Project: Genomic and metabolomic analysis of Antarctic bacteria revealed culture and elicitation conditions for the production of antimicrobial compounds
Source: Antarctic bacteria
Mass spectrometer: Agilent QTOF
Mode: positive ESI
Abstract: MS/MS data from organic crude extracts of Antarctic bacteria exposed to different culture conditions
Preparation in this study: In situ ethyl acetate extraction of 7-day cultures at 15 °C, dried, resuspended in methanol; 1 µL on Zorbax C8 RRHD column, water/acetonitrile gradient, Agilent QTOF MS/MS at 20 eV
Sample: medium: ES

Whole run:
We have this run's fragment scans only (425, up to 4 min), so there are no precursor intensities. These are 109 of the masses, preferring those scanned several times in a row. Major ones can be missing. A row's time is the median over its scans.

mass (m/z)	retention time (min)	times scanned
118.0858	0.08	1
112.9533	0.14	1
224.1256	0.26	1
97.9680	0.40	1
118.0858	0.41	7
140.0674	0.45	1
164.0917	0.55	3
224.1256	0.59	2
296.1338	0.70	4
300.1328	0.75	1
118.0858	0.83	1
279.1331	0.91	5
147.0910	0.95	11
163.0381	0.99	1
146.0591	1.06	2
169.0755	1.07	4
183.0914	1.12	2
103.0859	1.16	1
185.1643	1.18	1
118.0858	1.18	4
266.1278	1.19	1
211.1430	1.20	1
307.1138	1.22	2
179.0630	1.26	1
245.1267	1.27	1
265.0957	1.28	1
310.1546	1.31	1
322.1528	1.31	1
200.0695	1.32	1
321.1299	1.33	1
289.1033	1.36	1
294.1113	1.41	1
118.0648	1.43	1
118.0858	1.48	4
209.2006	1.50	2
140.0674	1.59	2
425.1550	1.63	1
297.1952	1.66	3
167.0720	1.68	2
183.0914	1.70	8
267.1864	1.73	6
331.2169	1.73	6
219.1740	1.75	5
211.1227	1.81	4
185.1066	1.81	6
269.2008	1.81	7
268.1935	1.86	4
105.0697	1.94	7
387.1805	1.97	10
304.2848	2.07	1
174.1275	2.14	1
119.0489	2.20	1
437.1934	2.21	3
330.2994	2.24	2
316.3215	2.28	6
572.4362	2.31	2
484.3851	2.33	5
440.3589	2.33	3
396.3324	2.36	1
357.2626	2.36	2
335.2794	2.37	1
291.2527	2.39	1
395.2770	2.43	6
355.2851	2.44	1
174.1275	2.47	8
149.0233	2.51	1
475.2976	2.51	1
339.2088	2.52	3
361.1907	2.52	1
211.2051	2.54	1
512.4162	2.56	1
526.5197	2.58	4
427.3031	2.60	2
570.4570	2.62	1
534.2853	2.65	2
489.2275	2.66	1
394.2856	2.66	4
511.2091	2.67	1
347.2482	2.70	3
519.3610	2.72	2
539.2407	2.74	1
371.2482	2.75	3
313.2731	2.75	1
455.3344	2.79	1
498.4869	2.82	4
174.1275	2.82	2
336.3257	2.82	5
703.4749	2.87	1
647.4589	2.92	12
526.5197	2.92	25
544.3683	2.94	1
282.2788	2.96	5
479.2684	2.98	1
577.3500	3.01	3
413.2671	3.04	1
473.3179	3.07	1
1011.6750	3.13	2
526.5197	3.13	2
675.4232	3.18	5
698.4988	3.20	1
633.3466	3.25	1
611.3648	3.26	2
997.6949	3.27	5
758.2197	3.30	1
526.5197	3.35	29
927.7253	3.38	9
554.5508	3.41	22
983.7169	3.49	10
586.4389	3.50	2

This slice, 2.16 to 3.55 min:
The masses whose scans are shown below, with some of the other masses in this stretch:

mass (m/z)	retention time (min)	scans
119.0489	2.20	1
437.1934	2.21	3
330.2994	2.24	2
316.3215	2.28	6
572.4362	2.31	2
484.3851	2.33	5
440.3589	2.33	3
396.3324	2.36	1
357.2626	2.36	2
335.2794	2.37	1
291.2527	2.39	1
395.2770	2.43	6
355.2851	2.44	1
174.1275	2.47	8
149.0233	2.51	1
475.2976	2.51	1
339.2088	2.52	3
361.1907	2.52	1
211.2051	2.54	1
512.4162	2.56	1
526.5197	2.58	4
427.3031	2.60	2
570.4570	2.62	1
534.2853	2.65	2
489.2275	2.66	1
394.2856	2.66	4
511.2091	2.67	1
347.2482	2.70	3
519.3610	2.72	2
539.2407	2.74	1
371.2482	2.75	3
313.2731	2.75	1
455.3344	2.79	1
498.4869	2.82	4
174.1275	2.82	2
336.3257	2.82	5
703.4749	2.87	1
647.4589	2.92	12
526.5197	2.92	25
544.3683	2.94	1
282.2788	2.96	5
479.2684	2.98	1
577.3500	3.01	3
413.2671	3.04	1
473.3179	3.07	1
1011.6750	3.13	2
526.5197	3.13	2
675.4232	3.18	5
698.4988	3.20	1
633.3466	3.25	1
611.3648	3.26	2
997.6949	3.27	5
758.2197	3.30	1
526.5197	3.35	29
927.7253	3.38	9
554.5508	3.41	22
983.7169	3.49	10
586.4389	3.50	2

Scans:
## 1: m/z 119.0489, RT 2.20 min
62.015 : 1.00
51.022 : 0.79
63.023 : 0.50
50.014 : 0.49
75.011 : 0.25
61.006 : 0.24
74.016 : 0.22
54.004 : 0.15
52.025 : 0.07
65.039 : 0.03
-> Composition C8H7O+; not identified further. Confidence 1.00.
Fragment ions: 63.023 C5H3+ (loss of C3H4O) | 51.022 C4H3+ (loss of C4H4O)

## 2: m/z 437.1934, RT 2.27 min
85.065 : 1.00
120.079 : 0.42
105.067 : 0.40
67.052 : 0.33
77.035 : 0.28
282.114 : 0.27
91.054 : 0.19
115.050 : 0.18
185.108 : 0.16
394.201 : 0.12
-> Ion formula probably C24H30NaO6+. This scan alone may not settle the call. Confidence 0.79.
Chance of each structure for C24H30O6 [M+Na]+: 24% Eplerenone, COC(=O)C1CC2=CC(=O)CCC2(C)C23OC2CC2(C)C(CCC24CCC(=O)O4)C13 | 76% other
Fragment ions: 91.054 C7H7+ | 85.065 C5H9O+

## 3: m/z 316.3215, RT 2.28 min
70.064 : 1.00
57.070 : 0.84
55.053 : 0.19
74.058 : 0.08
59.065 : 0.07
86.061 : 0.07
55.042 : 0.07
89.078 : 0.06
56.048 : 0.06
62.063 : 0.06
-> [M+H]+ of C19H41NO2; a weak lead is 2-[2-hydroxyethyl(pentadecyl)amino]ethanol, CCCCCCCCCCCCCCCN(CCO)CCO or something close to it. Confidence 0.55. Likely class: Organonitrogen compounds.
Fragment ions: 86.061 C4H8NO+ | 70.064 C4H8N+ | 57.070 C4H9+ | 56.048 C3H6N+ | 55.053 C4H7+

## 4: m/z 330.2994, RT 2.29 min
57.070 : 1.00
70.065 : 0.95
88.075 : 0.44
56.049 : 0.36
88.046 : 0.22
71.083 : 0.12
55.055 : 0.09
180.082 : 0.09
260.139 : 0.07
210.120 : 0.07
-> C19H40NO3+; most likely C19H39NO3 as [M+H]+. No structure assigned. Confidence 0.84.
Fragment ions: 88.075 C4H10NO+ | 70.065 C4H8N+ | 57.070 C4H9+ | 56.049 C3H6N+ | 55.055 C4H7+

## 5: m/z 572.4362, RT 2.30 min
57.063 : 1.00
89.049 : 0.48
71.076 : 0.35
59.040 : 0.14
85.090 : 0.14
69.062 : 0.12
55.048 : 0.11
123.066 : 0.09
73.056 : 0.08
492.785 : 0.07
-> Composition C28H62NO10+; not identified further. This scan alone may not settle the call. Some main peaks are unassigned, so the spectrum may be mixed.

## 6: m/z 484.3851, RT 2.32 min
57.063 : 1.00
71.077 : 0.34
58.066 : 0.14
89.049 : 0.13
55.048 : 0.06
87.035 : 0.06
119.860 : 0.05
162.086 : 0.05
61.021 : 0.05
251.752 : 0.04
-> Ion formula probably C24H54NO8+. This scan alone may not settle the call. Some main peaks are unassigned, so the spectrum may be mixed.

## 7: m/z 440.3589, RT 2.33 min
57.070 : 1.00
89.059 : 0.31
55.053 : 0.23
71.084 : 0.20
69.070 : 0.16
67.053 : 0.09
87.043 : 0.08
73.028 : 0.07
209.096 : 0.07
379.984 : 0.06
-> C22H50NO7+; most likely C22H46O7 as [M+NH4]+. No structure assigned. Confidence 0.82. Likely class: Organooxygen compounds.
Chance of each structure for C22H46O7 [M+NH4]+: 50% CCCCCCCCCCOCCOCCOCCOCCOCCOCCO | 50% other
Fragment ions: 89.059 C4H9O2+ | 87.043 C4H7O2+ | 73.028 C3H5O2+ | 71.084 C5H11+ | 69.070 C5H9+ | 67.053 C5H7+ | 57.070 C4H9+ | 55.053 C4H7+

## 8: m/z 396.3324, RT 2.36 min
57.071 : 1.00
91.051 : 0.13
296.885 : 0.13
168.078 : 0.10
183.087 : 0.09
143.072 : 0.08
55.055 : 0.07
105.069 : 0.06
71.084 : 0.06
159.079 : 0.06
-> Ion formula probably C20H46NO6+. Confidence 0.68.
Chance of each structure for C20H42O6 [M+NH4]+: 16% 2-[2-[2-[2-(2-decoxyethoxy)ethoxy]ethoxy]ethoxy]ethanol, CCCCCCCCCCOCCOCCOCCOCCOCCO | 6% CCCCC(CC)CCCOCCOCCOCCOCCOCCO | 4% CCCCCCC(C)CCOCCOCCOCCOCCOCCO | 74% other
Fragment ions: 183.087 C6H15O6+ | 105.069 C8H9+ | 71.084 C5H11+ | 57.071 C4H9+ | 55.055 C4H7+

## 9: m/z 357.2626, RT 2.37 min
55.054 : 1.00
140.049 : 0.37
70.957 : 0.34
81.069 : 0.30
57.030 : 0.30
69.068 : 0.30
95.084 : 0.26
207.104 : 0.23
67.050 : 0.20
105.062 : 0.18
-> Ion formula probably C20H37O5+. Confidence 0.54.
Fragment ions: 95.084 C7H11+ | 81.069 C6H9+ | 69.068 C5H9+ | 55.054 C4H7+

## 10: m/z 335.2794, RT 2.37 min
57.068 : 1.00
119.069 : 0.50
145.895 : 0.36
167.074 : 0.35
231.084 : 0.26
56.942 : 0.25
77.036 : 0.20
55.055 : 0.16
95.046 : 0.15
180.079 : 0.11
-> Composition C18H39O5+; not identified further. This scan alone may not settle the call. Some main peaks are unassigned, so the spectrum may be mixed.

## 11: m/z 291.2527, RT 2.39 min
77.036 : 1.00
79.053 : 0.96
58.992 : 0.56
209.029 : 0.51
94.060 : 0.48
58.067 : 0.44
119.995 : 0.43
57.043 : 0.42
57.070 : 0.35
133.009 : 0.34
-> Ion formula probably C16H35O4+. This scan alone may not settle the call. Some main peaks are unassigned, so the spectrum may be mixed.

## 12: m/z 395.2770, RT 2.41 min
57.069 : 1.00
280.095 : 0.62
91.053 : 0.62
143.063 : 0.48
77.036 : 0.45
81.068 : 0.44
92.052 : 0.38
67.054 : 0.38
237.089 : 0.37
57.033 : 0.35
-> Ion formula probably C23H39O5+. This scan alone may not settle the call. Some main peaks are unassigned, so the spectrum may be mixed.

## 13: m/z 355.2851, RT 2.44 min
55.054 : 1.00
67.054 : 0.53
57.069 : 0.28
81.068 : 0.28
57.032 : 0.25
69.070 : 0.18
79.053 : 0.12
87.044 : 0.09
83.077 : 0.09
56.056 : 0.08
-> Composition C21H39O4+; not identified further. Confidence 1.00.
Fragment ions: 87.044 C4H7O2+ | 79.053 C6H7+ | 69.070 C5H9+ | 67.054 C5H7+ | 57.069 C4H9+ | 57.032 C3H5O+ | 55.054 C4H7+

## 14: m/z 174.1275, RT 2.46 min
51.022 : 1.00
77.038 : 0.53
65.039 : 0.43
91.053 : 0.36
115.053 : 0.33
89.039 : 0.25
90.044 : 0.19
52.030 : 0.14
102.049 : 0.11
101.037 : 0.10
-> Composition C12H16N+; not identified further. Confidence 1.00.
Fragment ions: 115.053 C9H7+ (loss of C3H9N) | 101.037 C8H5+ (loss of C4H11N) | 91.053 C7H7+ (loss of C5H9N) | 89.039 C7H5+ (loss of C5H11N) | 77.038 C6H5+ (loss of C6H11N) | 65.039 C5H5+ (loss of C7H11N) | 51.022 C4H3+ (loss of C8H13N)

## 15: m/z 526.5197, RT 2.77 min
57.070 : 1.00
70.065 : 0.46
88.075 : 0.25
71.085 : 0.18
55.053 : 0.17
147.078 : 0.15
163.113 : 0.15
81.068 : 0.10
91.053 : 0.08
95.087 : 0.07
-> Composition C33H68NO3+; not identified further. Confidence 0.96.
Fragment ions: 91.053 C7H7+ | 81.068 C6H9+ | 71.085 C5H11+ | 57.070 C4H9+ | 55.053 C4H7+

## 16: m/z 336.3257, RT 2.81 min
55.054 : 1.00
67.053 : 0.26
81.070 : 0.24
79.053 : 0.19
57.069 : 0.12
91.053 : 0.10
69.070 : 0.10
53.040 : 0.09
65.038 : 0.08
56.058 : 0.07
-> Composition C22H42NO+; not identified further. Confidence 0.94.
Fragment ions: 91.053 C7H7+ | 81.070 C6H9+ | 79.053 C6H7+ | 69.070 C5H9+ | 67.053 C5H7+ | 65.038 C5H5+ | 57.069 C4H9+ | 55.054 C4H7+ | 53.040 C4H5+

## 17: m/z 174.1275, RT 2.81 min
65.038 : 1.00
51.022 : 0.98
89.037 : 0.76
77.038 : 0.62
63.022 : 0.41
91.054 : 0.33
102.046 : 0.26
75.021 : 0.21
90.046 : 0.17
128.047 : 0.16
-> Tentatively 2,2,4-Trimethyl-1,2-dihydroquinoline, CC1=CC(C)(C)Nc2ccccc21 (C12H15N, [M+H]+). Confidence 0.55.
Chance of each structure for C12H15N [M+H]+: 55% 2,2,4-Trimethyl-1,2-dihydroquinoline, CC1=CC(C)(C)Nc2ccccc21 | 45% other
Fragment ions: 91.054 C7H7+ (loss of C5H9N) | 89.037 C7H5+ (loss of C5H11N) | 77.038 C6H5+ (loss of C6H11N) | 65.038 C5H5+ (loss of C7H11N) | 63.022 C5H3+ (loss of C7H13N) | 51.022 C4H3+ (loss of C8H13N)

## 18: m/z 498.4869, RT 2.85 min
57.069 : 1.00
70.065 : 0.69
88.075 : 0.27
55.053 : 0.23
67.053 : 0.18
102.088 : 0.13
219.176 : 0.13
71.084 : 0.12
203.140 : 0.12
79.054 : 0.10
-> Composition C31H64NO3+; not identified further. Confidence 0.93.
Fragment ions: 219.176 C15H23O+ | 79.054 C6H7+ | 71.084 C5H11+ | 67.053 C5H7+ | 57.069 C4H9+ | 55.053 C4H7+

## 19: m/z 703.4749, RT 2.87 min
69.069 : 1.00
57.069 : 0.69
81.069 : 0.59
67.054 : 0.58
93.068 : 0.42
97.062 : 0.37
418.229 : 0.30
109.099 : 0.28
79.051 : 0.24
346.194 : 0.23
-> Small ions: 69.069 C5H9+, 57.069 C4H9+.

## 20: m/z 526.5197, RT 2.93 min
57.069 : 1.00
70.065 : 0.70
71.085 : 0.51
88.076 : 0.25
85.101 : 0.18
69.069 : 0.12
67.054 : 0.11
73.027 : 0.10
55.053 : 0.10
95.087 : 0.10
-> Composition C33H68NO3+; not identified further. Confidence 0.96.
Fragment ions: 85.101 C6H13+ | 73.027 C3H5O2+ | 71.085 C5H11+ | 69.069 C5H9+ | 67.054 C5H7+ | 57.069 C4H9+ | 55.053 C4H7+

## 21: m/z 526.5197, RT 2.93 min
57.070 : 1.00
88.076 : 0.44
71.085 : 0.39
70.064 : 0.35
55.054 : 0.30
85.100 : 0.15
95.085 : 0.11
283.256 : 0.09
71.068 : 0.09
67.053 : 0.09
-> Composition C33H68NO3+; not identified further. Confidence 0.96.
Fragment ions: 95.085 C7H11+ | 85.100 C6H13+ | 71.085 C5H11+ | 67.053 C5H7+ | 57.070 C4H9+ | 55.054 C4H7+

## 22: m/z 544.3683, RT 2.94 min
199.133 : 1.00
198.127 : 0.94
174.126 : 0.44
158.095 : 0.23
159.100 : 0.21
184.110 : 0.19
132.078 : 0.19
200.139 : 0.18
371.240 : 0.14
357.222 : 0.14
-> C38H46N3+; most likely C38H45N3 as [M+H]+. No structure assigned. Confidence 0.73.
Chance of each structure for C38H45N3 [M+H]+: 9% CC1=CC(C)(C)Nc2ccc(Cc3cc(Cc4ccc5c(c4)C(C)=CC(C)(C)N5)c4c(c3)C(C)=CC(C)(C)N4)cc21 | 5% CC1=CC(C)(C)Nc2ccc(C(C)(c3ccc4c(c3)C(C)=CC(C)(C)N4)c3ccc4c(c3)C(C)=CC(C)(C)N4)cc21 (in silico) | 86% other
Fragment ions: 198.127 C14H16N+ | 184.110 C13H14N+ | 174.126 C12H16N+ | 158.095 C11H12N+

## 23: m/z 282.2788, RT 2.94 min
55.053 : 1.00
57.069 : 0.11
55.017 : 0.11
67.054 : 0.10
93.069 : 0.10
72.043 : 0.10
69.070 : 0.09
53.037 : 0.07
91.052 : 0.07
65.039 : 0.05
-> Composition C18H36NO+; not identified further. Confidence 1.00. Likely class: Fatty Acyls.
Fragment ions: 93.069 C7H9+ | 91.052 C7H7+ | 72.043 C3H6NO+ | 69.070 C5H9+ | 67.054 C5H7+ | 65.039 C5H5+ | 57.069 C4H9+ | 55.053 C4H7+ | 55.017 C3H3O+ | 53.037 C4H5+

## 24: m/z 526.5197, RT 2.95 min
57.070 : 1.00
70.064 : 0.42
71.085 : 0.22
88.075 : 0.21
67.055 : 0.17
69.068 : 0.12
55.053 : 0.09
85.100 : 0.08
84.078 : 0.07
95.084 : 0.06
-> Composition C33H68NO3+; not identified further. Confidence 0.96.
Fragment ions: 85.100 C6H13+ | 71.085 C5H11+ | 67.055 C5H7+ | 57.070 C4H9+ | 55.053 C4H7+

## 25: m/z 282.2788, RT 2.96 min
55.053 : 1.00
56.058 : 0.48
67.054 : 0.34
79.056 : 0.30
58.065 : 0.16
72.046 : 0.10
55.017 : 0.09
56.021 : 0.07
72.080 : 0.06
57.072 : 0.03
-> Composition C18H36NO+; not identified further. Confidence 0.99.
Fragment ions: 72.080 C4H10N+ | 72.046 C3H6NO+ | 67.054 C5H7+ | 58.065 C3H8N+ | 55.053 C4H7+ | 55.017 C3H3O+

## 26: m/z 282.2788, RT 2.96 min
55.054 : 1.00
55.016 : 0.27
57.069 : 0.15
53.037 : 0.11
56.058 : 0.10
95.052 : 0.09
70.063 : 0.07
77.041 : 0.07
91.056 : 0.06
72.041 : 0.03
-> Composition C18H36NO+; not identified further. Confidence 1.00. Likely class: Fatty Acyls.
Fragment ions: 70.063 C4H8N+ | 57.069 C4H9+ | 55.054 C4H7+ | 53.037 C4H5+

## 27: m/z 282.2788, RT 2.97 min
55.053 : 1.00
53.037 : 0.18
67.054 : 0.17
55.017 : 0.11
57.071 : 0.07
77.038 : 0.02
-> [M+H]+ of C18H35NO. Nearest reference: FA 18:1 amide; the fit is partial. (fatty acid amide).
Fragment ions: 67.054 C5H7+ | 57.071 C4H9+ | 55.053 C4H7+ | 55.017 C3H3O+ | 53.037 C4H5+

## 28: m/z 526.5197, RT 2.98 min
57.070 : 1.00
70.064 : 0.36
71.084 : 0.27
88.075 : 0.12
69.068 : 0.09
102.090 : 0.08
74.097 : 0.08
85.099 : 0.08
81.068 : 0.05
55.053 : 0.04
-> Composition C33H68NO3+; not identified further. Confidence 0.96.
Fragment ions: 85.099 C6H13+ | 81.068 C6H9+ | 71.084 C5H11+ | 57.070 C4H9+ | 55.053 C4H7+

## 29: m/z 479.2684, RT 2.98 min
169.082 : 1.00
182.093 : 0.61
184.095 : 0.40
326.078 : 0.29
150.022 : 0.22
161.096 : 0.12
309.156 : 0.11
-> Ion formula probably C28H41NaO3P+. This ion alone may not settle the call.

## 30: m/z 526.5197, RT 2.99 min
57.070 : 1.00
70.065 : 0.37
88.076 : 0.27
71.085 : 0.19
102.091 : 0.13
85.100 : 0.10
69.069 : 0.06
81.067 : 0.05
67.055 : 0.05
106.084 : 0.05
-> Composition C33H68NO3+; not identified further. Confidence 0.96.
Fragment ions: 85.100 C6H13+ | 71.085 C5H11+ | 69.069 C5H9+ | 67.055 C5H7+ | 57.070 C4H9+

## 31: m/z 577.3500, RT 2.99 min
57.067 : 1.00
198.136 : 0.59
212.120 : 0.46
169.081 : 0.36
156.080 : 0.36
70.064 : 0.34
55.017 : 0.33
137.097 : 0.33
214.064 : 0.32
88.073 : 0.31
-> Small ions: 137.097 C9H13O+, 70.064 C4H8N+, 55.017 C3H3O+.

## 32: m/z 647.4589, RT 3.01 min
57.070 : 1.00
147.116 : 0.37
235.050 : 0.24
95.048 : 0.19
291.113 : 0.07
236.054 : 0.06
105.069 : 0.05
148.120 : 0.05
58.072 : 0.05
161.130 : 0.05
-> Tentatively Irgafos 168, CC(C)(C)c1ccc(OP(Oc2ccc(C(C)(C)C)cc2C(C)(C)C)Oc2ccc(C(C)(C)C)cc2C(C)(C)C)c(C(C)(C)C)c1 (C42H63O3P, [M+H]+). Confidence 0.53. Likely class: Benzene and substituted derivatives.
Chance of each structure for C42H63O3P [M+H]+: 53% Irgafos 168, CC(C)(C)c1ccc(OP(Oc2ccc(C(C)(C)C)cc2C(C)(C)C)Oc2ccc(C(C)(C)C)cc2C(C)(C)C)c(C(C)(C)C)c1 | 47% other
Fragment ions: 235.050 C12H12O3P+ | 161.130 C12H17+ | 147.116 C11H15+ | 105.069 C8H9+ | 57.070 C4H9+

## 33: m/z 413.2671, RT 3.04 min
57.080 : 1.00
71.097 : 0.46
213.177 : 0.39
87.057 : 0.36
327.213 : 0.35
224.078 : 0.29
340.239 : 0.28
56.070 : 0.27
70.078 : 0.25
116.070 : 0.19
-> Ion formula probably C24H38NaO4+. This scan alone may not settle the call. Some main peaks are unassigned, so the spectrum may be mixed.

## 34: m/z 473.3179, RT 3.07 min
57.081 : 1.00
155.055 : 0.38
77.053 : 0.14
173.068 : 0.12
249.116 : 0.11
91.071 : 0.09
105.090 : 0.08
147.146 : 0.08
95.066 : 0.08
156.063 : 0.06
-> Composition C29H46O3P+; not identified further. This scan alone may not settle the call. Some main peaks are unassigned, so the spectrum may be mixed.

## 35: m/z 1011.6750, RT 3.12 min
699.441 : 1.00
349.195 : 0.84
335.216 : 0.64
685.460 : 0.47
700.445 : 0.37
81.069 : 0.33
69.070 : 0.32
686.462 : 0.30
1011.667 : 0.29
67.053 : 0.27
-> Ion formula probably C57H96NaO13+.
Fragment ions: 1011.667 precursor | 335.216 C18H32NaO4+ | 81.069 C6H9+ | 69.070 C5H9+

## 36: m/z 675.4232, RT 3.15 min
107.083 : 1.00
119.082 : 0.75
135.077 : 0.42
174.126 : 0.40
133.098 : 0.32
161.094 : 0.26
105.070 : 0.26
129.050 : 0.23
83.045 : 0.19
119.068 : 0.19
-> Small ions: 105.070 C8H9+.

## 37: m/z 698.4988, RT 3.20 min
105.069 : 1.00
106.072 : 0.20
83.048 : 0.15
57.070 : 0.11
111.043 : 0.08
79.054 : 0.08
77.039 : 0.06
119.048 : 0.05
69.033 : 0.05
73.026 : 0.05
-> Small ions: 79.054 C6H7+, 57.070 C4H9+.

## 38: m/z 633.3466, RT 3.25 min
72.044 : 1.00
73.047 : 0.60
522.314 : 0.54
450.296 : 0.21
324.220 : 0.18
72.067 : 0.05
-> Composition C40H51NaO3P+; not identified further. This ion alone may not settle the call. Some main peaks are unassigned, so the spectrum may be mixed.

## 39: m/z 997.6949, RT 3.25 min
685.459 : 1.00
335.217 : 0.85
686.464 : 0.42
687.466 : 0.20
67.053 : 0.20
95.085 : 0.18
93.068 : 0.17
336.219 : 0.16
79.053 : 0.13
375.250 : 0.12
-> Ion formula probably C57H98NaO12+.
Fragment ions: 95.085 C7H11+ | 67.053 C5H7+

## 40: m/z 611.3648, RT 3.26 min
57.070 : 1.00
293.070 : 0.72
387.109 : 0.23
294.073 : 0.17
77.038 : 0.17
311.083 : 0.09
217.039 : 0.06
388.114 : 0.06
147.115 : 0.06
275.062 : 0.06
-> C40H52O3P+; most likely C40H51O3P as [M+H]+. No structure assigned. Confidence 0.97. Likely class: Benzene and substituted derivatives.
Chance of each structure for C40H51O3P [M+H]+: 7% CC(C)(C)c1ccc(OP(=O)(Oc2ccc(C(C)(C)C)cc2C(C)(C)C)c2ccc(-c3ccccc3)cc2)c(C(C)(C)C)c1 | 5% CC(C)(C)c1ccc(OP(Oc2ccccc2-c2ccccc2)Oc2ccc(C(C)(C)C)cc2C(C)(C)C)c(C(C)(C)C)c1 (in silico) | 3% CC(C)(C)c1ccc(OP(Oc2ccc(-c3ccccc3)cc2)Oc2ccc(C(C)(C)C)cc2C(C)(C)C)c(C(C)(C)C)c1 (in silico) | 85% other
Fragment ions: 147.115 C11H15+ | 77.038 C6H5+ | 57.070 C4H9+

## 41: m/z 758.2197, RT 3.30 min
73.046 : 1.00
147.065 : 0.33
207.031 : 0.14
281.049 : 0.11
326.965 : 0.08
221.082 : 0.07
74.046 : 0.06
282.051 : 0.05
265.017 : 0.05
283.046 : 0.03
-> Reads as siloxane background ion. Confidence 0.95.

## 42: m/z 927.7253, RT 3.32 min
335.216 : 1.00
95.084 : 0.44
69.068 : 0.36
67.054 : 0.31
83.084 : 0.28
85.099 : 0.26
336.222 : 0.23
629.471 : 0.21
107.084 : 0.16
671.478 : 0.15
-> Ion formula probably C55H100NaO9+.
Fragment ions: 671.478 C39H68NaO7+ | 335.216 C18H32NaO4+ | 83.084 C6H11+ | 69.068 C5H9+ | 67.054 C5H7+

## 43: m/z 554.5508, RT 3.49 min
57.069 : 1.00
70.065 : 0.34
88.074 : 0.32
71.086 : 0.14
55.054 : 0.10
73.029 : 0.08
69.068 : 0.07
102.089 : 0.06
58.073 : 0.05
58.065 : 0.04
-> Ion formula probably C35H72NO3+. Confidence 0.88.
Fragment ions: 73.029 C3H5O2+ | 71.086 C5H11+ | 69.068 C5H9+ | 57.069 C4H9+ | 55.054 C4H7+

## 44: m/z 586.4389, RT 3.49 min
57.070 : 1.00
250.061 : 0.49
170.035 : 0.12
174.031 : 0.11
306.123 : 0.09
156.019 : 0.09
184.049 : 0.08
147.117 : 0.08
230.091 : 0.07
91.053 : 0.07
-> Ion formula probably C36H61NO3P+. Confidence 0.54. Likely class: Benzene and substituted derivatives.
Fragment ions: 306.123 C16H21NO3P+ | 250.061 C12H13NO3P+ | 230.091 C10H17NO3P+ | 174.031 C6H9NO3P+ | 147.117 C11H15+ | 91.053 C7H7+ | 57.070 C4H9+

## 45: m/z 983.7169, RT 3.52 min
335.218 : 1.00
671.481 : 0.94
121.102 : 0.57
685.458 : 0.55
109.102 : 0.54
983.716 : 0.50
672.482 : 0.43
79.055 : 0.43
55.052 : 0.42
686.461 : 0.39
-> C57H100NaO11+; most likely C57H100O11 as [M+Na]+. No structure assigned. Confidence 0.92. Likely class: Glycerolipids.
Fragment ions: 983.716 precursor | 685.458 C39H66NaO8+ | 121.102 C9H13+ | 109.102 C8H13+ | 79.055 C6H7+

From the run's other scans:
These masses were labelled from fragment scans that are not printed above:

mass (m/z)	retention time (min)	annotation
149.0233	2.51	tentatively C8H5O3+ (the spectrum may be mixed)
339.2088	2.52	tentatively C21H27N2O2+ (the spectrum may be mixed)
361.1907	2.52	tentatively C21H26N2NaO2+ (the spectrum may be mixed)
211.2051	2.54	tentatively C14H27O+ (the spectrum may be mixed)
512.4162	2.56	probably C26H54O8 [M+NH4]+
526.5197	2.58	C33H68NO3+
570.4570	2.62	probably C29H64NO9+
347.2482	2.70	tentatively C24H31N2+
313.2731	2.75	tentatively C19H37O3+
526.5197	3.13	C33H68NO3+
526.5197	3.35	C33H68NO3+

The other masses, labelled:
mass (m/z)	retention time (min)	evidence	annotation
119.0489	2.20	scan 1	C8H7O+
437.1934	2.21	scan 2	tentatively C24H30NaO6+
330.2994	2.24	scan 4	probably C19H39NO3 [M+H]+
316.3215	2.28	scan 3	tentatively 2-[2-hydroxyethyl(pentadecyl)amino]ethanol or an isomer, C19H41NO2 [M+H]+, usually a lab contaminant
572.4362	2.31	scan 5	probably C28H62NO10+ (the spectrum may be mixed)
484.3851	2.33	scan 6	tentatively C24H54NO8+ (the spectrum may be mixed)
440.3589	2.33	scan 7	probably C22H46O7 [M+NH4]+
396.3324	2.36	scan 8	tentatively C20H46NO6+
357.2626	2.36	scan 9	tentatively C20H37O5+
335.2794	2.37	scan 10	probably C18H39O5+ (the spectrum may be mixed)
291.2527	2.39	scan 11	tentatively C16H35O4+ (the spectrum may be mixed)
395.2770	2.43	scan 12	tentatively C23H39O5+ (the spectrum may be mixed)
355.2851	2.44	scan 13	C21H39O4+
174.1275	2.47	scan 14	C12H16N+
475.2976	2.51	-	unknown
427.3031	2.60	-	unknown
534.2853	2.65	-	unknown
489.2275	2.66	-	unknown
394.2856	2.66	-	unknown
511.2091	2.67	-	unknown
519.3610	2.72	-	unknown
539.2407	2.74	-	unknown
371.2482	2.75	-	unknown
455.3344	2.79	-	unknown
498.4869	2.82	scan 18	C31H64NO3+
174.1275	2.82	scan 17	tentatively 2,2,4-Trimethyl-1,2-dihydroquinoline, C12H15N [M+H]+, usually a lab contaminant
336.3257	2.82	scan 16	C22H42NO+
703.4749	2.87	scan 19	unknown
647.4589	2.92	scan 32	tentatively Irgafos 168, C42H63O3P [M+H]+, usually a lab contaminant
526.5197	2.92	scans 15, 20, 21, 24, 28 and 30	C33H68NO3+
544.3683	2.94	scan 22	probably C38H45N3 [M+H]+
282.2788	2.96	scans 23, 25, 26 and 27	tentatively FA 18:1 amide or an isomer, C18H35NO [M+H]+, usually a lab contaminant
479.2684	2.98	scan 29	tentatively C28H41NaO3P+
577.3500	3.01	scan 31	unknown
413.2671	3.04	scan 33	tentatively C24H38NaO4+ (the spectrum may be mixed)
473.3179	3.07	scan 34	probably C29H46O3P+ (the spectrum may be mixed)
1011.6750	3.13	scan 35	tentatively C57H96NaO13+
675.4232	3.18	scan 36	unknown
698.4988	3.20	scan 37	unknown
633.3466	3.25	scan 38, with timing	probably [M+Na]+ of the molecule that gives 611.3648 (C40H51O3P)
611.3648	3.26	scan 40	probably C40H51O3P [M+H]+
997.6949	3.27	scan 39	tentatively C57H98NaO12+
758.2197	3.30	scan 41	probably a siloxane background ion
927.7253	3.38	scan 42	tentatively C55H100NaO9+
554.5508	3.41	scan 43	tentatively C35H72NO3+
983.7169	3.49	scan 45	probably C57H100O11 [M+Na]+
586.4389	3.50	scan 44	tentatively C36H61NO3P+

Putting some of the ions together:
- At 3.26 min, 2 masses probably come from one molecule, C40H51O3P: 611.3648 [M+H]+ and 633.3466 [M+Na]+.